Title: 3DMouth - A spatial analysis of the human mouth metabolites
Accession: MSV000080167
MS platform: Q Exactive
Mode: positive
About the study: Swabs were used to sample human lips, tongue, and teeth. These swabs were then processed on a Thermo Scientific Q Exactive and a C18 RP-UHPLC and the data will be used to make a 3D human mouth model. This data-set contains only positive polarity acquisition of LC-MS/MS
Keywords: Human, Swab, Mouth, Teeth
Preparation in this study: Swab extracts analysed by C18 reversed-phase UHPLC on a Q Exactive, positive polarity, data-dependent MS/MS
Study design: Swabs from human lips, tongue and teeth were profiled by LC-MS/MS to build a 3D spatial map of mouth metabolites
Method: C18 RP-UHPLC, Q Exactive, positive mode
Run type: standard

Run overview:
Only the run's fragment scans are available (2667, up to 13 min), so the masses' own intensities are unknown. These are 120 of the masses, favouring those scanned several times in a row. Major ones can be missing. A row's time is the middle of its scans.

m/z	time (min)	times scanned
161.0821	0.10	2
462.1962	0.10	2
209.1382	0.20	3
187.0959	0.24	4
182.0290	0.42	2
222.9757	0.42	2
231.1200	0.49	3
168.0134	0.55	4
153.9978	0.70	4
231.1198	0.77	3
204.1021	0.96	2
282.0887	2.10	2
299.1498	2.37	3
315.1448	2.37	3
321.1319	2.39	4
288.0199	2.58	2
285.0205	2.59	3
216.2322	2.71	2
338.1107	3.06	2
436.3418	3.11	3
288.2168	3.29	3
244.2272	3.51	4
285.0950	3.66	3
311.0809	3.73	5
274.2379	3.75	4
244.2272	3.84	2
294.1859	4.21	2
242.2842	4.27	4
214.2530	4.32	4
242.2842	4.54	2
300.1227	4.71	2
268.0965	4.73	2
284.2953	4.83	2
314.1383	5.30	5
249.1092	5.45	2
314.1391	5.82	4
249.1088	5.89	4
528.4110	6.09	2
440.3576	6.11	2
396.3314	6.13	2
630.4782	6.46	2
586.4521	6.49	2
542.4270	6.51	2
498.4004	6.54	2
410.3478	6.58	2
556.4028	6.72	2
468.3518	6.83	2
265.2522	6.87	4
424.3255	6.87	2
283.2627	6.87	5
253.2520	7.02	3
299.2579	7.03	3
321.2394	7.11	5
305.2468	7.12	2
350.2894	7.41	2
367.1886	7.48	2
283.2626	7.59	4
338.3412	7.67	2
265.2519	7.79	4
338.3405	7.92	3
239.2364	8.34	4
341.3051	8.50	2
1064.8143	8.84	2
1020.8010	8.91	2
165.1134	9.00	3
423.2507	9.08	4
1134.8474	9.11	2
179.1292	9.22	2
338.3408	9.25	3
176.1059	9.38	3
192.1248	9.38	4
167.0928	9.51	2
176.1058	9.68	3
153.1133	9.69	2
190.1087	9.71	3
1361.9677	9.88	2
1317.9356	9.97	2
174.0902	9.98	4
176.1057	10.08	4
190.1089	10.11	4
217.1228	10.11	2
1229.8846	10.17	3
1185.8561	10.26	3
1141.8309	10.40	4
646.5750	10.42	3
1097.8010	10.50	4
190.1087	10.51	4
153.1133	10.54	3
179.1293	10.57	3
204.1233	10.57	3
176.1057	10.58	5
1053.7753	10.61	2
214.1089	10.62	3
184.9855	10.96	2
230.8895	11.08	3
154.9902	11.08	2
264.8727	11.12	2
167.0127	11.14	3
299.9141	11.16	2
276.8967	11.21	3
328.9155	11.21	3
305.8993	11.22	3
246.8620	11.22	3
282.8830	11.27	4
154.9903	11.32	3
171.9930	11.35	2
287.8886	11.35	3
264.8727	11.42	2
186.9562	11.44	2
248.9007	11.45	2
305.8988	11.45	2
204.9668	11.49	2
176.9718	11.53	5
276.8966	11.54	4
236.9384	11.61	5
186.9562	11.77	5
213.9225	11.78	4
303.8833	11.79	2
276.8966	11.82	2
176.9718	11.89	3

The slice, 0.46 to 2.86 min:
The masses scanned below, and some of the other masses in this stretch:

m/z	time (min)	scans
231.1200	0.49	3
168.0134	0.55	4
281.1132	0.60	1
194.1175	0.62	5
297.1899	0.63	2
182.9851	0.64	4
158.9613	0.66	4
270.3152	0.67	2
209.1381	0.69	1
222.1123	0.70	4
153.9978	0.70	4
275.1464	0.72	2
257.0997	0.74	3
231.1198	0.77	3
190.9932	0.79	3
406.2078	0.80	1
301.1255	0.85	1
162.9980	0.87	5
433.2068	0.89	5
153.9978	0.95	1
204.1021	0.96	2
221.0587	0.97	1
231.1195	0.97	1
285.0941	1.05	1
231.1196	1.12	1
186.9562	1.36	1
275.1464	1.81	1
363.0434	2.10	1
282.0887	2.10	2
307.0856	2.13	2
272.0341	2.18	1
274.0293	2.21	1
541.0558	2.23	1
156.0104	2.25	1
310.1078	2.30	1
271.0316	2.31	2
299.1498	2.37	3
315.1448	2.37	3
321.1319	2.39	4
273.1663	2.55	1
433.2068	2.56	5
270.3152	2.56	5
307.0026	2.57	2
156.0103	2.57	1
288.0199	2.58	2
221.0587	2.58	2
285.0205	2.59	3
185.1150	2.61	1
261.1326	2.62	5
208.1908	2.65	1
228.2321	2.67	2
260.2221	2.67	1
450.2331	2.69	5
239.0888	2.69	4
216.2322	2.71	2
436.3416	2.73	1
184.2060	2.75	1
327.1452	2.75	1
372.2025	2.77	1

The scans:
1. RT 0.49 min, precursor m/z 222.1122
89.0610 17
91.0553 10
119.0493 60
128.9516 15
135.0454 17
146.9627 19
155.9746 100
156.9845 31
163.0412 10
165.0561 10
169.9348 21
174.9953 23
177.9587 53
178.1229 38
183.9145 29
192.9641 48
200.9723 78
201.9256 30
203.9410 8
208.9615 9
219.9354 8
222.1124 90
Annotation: Ion formula probably C12H16NO3+. A better scan would help confirm this. Much of the strong signal is not assigned to this ion.

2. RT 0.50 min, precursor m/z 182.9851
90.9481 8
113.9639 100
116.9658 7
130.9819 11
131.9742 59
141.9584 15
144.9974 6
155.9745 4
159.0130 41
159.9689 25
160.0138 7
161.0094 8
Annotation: Likely inorganic or metal-containing ion. (p = 0.80)

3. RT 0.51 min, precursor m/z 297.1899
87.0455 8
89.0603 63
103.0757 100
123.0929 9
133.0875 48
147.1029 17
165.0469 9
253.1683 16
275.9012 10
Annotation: Likely formula C13H28O7 ([M+H]+, ion C13H29O7+). A better scan would help confirm this. (p = 0.81).
Assigned peaks: 87.0455 C4H7O2+; 89.0603 C4H9O2+; 103.0757 C5H11O2+ loss of C8H18O5; 133.0875 C6H13O3+ loss of C7H16O4; 147.1029 C7H15O3+ loss of C6H14O4; 253.1683 C11H25O6+ loss of C2H4O
Candidates for C13H28O7 [M+H]+, with the chance of each: hexaethylene glycol monomethyl ether, COCCOCCOCCOCCOCCOCCO (44%); other (56%)

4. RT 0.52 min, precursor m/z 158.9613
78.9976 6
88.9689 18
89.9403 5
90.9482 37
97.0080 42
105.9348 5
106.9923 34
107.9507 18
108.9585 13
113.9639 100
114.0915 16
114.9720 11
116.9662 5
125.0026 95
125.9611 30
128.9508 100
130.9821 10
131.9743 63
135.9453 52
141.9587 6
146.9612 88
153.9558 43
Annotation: Likely salt cluster ion. (p = 0.80)

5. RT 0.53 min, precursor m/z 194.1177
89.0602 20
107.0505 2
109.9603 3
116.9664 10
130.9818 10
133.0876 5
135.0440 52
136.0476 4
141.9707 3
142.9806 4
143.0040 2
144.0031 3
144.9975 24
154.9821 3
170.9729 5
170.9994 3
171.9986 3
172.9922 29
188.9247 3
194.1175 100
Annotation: Ion formula probably C11H16NO2+.

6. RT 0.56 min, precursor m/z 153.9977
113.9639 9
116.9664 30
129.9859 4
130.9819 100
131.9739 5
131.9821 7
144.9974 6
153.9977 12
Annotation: Likely inorganic or metal-containing ion. (p = 0.80)

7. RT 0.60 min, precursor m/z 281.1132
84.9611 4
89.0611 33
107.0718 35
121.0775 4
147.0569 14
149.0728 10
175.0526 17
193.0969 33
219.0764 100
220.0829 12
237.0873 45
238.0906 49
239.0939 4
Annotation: Ion formula probably C13H17N2O5+. A better scan would help confirm this. (p = 0.73).
Assigned peaks: 89.0611 C4H9O2+ loss of C9H8N2O3; 107.0718 C4H11O3+ loss of C9H6N2O2; 121.0775 C7H9N2+ loss of C6H8O5; 147.0569 C8H7N2O+ loss of C5H10O4; 149.0728 C8H9N2O+ loss of C5H8O4; 175.0526 C9H7N2O2+ loss of C4H10O3; 193.0969 C10H13N2O2+ loss of C3H4O3; 219.0764 C11H11N2O3+ loss of C2H6O2; 237.0873 C11H13N2O4+ loss of C2H4O
Candidates for C13H18N2O6 [M+H-H2O]+, with the chance of each: Cc1ccc(NC(=O)OCCO)cc1NC(=O)OCCO (16%); other (84%)

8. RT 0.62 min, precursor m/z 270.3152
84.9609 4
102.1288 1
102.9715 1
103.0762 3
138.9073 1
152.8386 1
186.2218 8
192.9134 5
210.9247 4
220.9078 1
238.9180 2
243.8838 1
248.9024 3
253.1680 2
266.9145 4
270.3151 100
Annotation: Ion formula probably C18H40N+.

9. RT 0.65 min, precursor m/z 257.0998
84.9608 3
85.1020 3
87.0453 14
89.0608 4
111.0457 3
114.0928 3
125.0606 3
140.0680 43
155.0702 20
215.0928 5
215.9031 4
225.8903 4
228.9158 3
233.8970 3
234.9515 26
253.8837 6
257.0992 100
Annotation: Ion formula probably C10H18NaO6+. Another ion of the same compound would help confirm this.

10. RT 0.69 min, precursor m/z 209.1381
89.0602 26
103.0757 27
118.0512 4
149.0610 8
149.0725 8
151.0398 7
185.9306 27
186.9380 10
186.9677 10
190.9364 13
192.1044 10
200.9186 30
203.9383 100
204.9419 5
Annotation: Ion formula C9H21O5+; adduct and structure open. Much of the strong signal is not assigned to this ion.

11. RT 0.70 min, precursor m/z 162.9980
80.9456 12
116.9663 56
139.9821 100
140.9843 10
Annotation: Likely inorganic or metal-containing ion. (p = 0.80)

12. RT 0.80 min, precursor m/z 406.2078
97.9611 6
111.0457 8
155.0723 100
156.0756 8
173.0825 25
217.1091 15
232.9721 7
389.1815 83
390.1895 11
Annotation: Tentatively 1,4,7,14,17-pentaoxacyclotricosane-8,13,18,23-tetrone, O=C1CCCCC(=O)OCCOC(=O)CCCCC(=O)OCCOCCO1 or a related isomer (C18H28O9, [M+NH4]+). (p = 0.53).
Assigned peaks: 111.0457 C6H7O2+; 155.0723 C8H11O3+; 173.0825 C8H13O4+; 217.1091 C10H17O5+ loss of C8H15NO4; 389.1815 C18H29O9+ loss of NH3
Candidates for C18H28O9 [M+NH4]+, with the chance of each: 1,4,7,14,17-pentaoxacyclotricosane-8,13,18,23-tetrone, O=C1CCCCC(=O)OCCOC(=O)CCCCC(=O)OCCOCCO1 (38%); other (62%)

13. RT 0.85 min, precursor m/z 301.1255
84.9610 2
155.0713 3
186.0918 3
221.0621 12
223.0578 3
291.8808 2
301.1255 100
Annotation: Ion formula probably C13H18N4NaO3+. Another ion of the same compound would help confirm this.

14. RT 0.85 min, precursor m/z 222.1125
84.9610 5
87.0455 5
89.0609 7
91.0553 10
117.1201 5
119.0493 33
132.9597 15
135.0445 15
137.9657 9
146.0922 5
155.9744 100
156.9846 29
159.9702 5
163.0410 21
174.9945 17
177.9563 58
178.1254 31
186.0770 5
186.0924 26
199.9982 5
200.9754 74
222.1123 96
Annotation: Ion formula C12H16NO3+; adduct and structure open. A better scan would help confirm this. Much of the strong signal is not assigned to this ion.

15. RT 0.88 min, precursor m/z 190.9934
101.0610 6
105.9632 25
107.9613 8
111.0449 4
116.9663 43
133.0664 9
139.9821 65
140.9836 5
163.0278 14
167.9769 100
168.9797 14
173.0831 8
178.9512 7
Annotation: Likely inorganic or metal-containing ion. (p = 0.80)

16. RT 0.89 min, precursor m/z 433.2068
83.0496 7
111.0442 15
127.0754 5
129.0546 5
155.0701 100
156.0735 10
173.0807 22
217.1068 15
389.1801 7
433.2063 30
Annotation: [M+H]+ of C20H32O10; best candidate, uncertain: 1,4,7,14,17,20-hexaoxacyclohexacosane-8,13,21,26-tetrone, O=C1CCCCC(=O)OCCOCCOC(=O)CCCCC(=O)OCCOCCO1. (p = 0.67). Class: Carboxylic acids and derivatives.
Assigned peaks: 83.0496 C5H7O+; 111.0442 C6H7O2+; 127.0754 C7H11O2+; 129.0546 C6H9O3+; 155.0701 C8H11O3+; 173.0807 C8H13O4+; 217.1068 C10H17O5+; 389.1801 C18H29O9+ loss of C2H4O; 433.2063 C20H33O10+ (precursor)
Candidates for C20H32O10 [M+H]+, with the chance of each: 1,4,7,14,17,20-hexaoxacyclohexacosane-8,13,21,26-tetrone, O=C1CCCCC(=O)OCCOCCOC(=O)CCCCC(=O)OCCOCCO1 (67%); other (33%)

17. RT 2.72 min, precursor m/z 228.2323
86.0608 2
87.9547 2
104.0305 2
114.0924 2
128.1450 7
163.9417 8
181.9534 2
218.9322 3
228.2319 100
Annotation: Ion formula probably C14H30NO+. A better scan would help confirm this.

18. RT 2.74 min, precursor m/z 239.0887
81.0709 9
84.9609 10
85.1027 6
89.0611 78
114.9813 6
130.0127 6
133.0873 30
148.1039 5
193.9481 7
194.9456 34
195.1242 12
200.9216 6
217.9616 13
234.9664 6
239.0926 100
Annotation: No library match. No formula scored well. Low-mass fragments fit 89.0611 C4H9O2+, 85.1027 C6H13+, 81.0709 C6H9+.

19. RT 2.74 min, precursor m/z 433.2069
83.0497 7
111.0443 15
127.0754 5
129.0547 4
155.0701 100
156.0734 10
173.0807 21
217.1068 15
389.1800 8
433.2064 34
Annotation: [M+H]+ of C20H32O10; best candidate, uncertain: 1,4,7,14,17,20-hexaoxacyclohexacosane-8,13,21,26-tetrone, O=C1CCCCC(=O)OCCOCCOC(=O)CCCCC(=O)OCCOCCO1. (p = 0.67). Class: Carboxylic acids and derivatives.
Assigned peaks: 83.0497 C5H7O+; 111.0443 C6H7O2+; 127.0754 C7H11O2+; 129.0547 C6H9O3+; 155.0701 C8H11O3+; 173.0807 C8H13O4+; 217.1068 C10H17O5+; 389.1800 C18H29O9+ loss of C2H4O; 433.2064 C20H33O10+ (precursor)
Candidates for C20H32O10 [M+H]+, with the chance of each: 1,4,7,14,17,20-hexaoxacyclohexacosane-8,13,21,26-tetrone, O=C1CCCCC(=O)OCCOCCOC(=O)CCCCC(=O)OCCOCCO1 (67%); other (33%)

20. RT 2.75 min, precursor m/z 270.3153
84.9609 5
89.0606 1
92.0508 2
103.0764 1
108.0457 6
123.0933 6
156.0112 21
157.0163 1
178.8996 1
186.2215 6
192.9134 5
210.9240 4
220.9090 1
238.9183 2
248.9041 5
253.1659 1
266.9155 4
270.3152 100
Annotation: Ion formula probably C18H40N+.

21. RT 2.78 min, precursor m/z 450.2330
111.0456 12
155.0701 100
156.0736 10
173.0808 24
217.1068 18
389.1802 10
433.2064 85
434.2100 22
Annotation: Likely 1,4,7,14,17,20-hexaoxacyclohexacosane-8,13,21,26-tetrone, O=C1CCCCC(=O)OCCOCCOC(=O)CCCCC(=O)OCCOCCO1 (C20H32O10, [M+NH4]+). (p = 0.74). Class: Carboxylic acids and derivatives.
Assigned peaks: 111.0456 C6H7O2+; 155.0701 C8H11O3+; 173.0808 C8H13O4+; 217.1068 C10H17O5+; 389.1802 C18H29O9+ loss of C2H7NO; 433.2064 C20H33O10+ loss of NH3
Candidates for C20H32O10 [M+NH4]+, with the chance of each: 1,4,7,14,17,20-hexaoxacyclohexacosane-8,13,21,26-tetrone, O=C1CCCCC(=O)OCCOCCOC(=O)CCCCC(=O)OCCOCCO1 (74%); other (26%)

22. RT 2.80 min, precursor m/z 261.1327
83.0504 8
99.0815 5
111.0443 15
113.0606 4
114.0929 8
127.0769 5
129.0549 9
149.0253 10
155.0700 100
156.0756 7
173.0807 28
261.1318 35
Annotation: Reads as magnesium adduct ion (MgC12H19N3O2+). (p = 0.65)

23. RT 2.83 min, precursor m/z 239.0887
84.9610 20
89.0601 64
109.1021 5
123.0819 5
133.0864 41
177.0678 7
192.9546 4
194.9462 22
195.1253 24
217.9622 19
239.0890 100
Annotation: [M+Na]+ of C10H16O5; best candidate, uncertain: Lactone G (AA-DEG), O=C1CCCCC(=O)OCCOCCO1. Another ion of the same compound would help confirm this. (p = 0.58).
Assigned peaks: 89.0601 C4H9O2+ loss of C6H7NaO3; 109.1021 C8H13+ loss of C2H3NaO5; 123.0819 C8H11O+ loss of C2H5NaO4; 133.0864 C6H13O3+ loss of C4H3NaO2; 239.0890 C10H16NaO5+ (precursor)

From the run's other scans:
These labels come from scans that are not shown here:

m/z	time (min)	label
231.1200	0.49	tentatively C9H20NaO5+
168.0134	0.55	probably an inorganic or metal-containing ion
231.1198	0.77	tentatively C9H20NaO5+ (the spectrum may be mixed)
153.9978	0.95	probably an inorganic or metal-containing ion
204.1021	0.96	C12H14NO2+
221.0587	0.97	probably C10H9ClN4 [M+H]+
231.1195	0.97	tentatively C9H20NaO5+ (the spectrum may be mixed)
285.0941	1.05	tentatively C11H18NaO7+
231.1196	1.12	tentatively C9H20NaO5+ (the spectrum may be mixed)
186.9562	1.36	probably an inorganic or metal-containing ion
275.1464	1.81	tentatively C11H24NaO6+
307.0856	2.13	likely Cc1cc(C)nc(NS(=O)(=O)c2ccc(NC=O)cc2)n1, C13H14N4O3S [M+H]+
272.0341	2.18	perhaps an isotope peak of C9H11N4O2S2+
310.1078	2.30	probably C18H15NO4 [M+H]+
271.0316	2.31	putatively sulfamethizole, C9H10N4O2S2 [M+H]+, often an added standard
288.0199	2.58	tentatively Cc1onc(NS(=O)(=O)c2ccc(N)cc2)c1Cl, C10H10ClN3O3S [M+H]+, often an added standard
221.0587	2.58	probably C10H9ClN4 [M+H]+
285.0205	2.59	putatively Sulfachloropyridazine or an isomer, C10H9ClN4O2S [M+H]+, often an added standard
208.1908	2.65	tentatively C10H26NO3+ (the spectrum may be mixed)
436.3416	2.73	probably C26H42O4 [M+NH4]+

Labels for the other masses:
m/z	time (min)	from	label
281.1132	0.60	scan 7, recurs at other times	tentatively C13H17N2O5+ (perhaps background, or a peak's tail)
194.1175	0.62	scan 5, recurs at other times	tentatively C11H16NO2+ (perhaps background, or a peak's tail)
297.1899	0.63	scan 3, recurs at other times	probably C13H28O7 [M+H]+ (perhaps background, or a peak's tail)
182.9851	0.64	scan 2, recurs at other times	probably an inorganic or metal-containing ion (perhaps background, or a peak's tail)
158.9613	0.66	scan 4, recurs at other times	probably a salt cluster ion (perhaps background, or a peak's tail)
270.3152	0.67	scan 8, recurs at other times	tentatively C18H40N+ (perhaps background, or a peak's tail)
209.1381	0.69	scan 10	probably C9H21O5+ (the spectrum may be mixed)
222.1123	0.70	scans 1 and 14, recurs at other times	tentatively C12H16NO3+ (the spectrum may be mixed) (perhaps background, or a peak's tail)
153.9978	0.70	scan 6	probably an inorganic or metal-containing ion
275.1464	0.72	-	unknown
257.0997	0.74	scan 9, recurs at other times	tentatively C10H18NaO6+ (perhaps background, or a peak's tail)
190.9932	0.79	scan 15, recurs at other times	probably an inorganic or metal-containing ion (perhaps background, or a peak's tail)
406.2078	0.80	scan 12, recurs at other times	tentatively 1,4,7,14,17-pentaoxacyclotricosane-8,13,18,23-tetrone or an isomer, C18H28O9 [M+NH4]+, usually a lab contaminant (perhaps background, or a peak's tail)
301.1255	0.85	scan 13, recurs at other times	tentatively C13H18N4NaO3+ (perhaps background, or a peak's tail)
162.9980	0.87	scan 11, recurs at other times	probably an inorganic or metal-containing ion (perhaps background, or a peak's tail)
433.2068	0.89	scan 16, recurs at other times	tentatively 1,4,7,14,17,20-hexaoxacyclohexacosane-8,13,21,26-tetrone, C20H32O10 [M+H]+, usually a lab contaminant (perhaps background, or a peak's tail)
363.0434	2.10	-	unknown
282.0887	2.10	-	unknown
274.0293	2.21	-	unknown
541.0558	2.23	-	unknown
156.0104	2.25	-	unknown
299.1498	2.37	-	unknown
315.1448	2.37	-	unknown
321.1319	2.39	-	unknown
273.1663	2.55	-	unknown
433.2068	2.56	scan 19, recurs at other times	tentatively 1,4,7,14,17,20-hexaoxacyclohexacosane-8,13,21,26-tetrone, C20H32O10 [M+H]+, usually a lab contaminant (perhaps background, or a peak's tail)
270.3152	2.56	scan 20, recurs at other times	tentatively C18H40N+ (perhaps background, or a peak's tail)
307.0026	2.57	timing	probably [M+Na]+ of the molecule that gives 285.0205 (putatively Sulfachloropyridazine or an isomer), often an added standard
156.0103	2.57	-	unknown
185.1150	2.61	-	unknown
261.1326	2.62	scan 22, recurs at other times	probably a magnesium adduct ion (perhaps background, or a peak's tail)
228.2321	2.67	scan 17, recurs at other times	tentatively C14H30NO+ (perhaps background, or a peak's tail)
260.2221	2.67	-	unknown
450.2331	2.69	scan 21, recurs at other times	likely 1,4,7,14,17,20-hexaoxacyclohexacosane-8,13,21,26-tetrone, C20H32O10 [M+NH4]+, usually a lab contaminant (perhaps background, or a peak's tail)
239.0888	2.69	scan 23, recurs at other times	tentatively Lactone G (AA-DEG), C10H16O5 [M+Na]+, usually a lab contaminant (perhaps background, or a peak's tail)
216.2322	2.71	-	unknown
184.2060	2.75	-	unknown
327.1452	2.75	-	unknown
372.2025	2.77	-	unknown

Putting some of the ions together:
- At 2.59 min, 2 masses probably come from one molecule, putatively Sulfachloropyridazine or an isomer (C10H9ClN4O2S), often an added standard: 285.0205 [M+H]+ and 307.0026 [M+Na]+.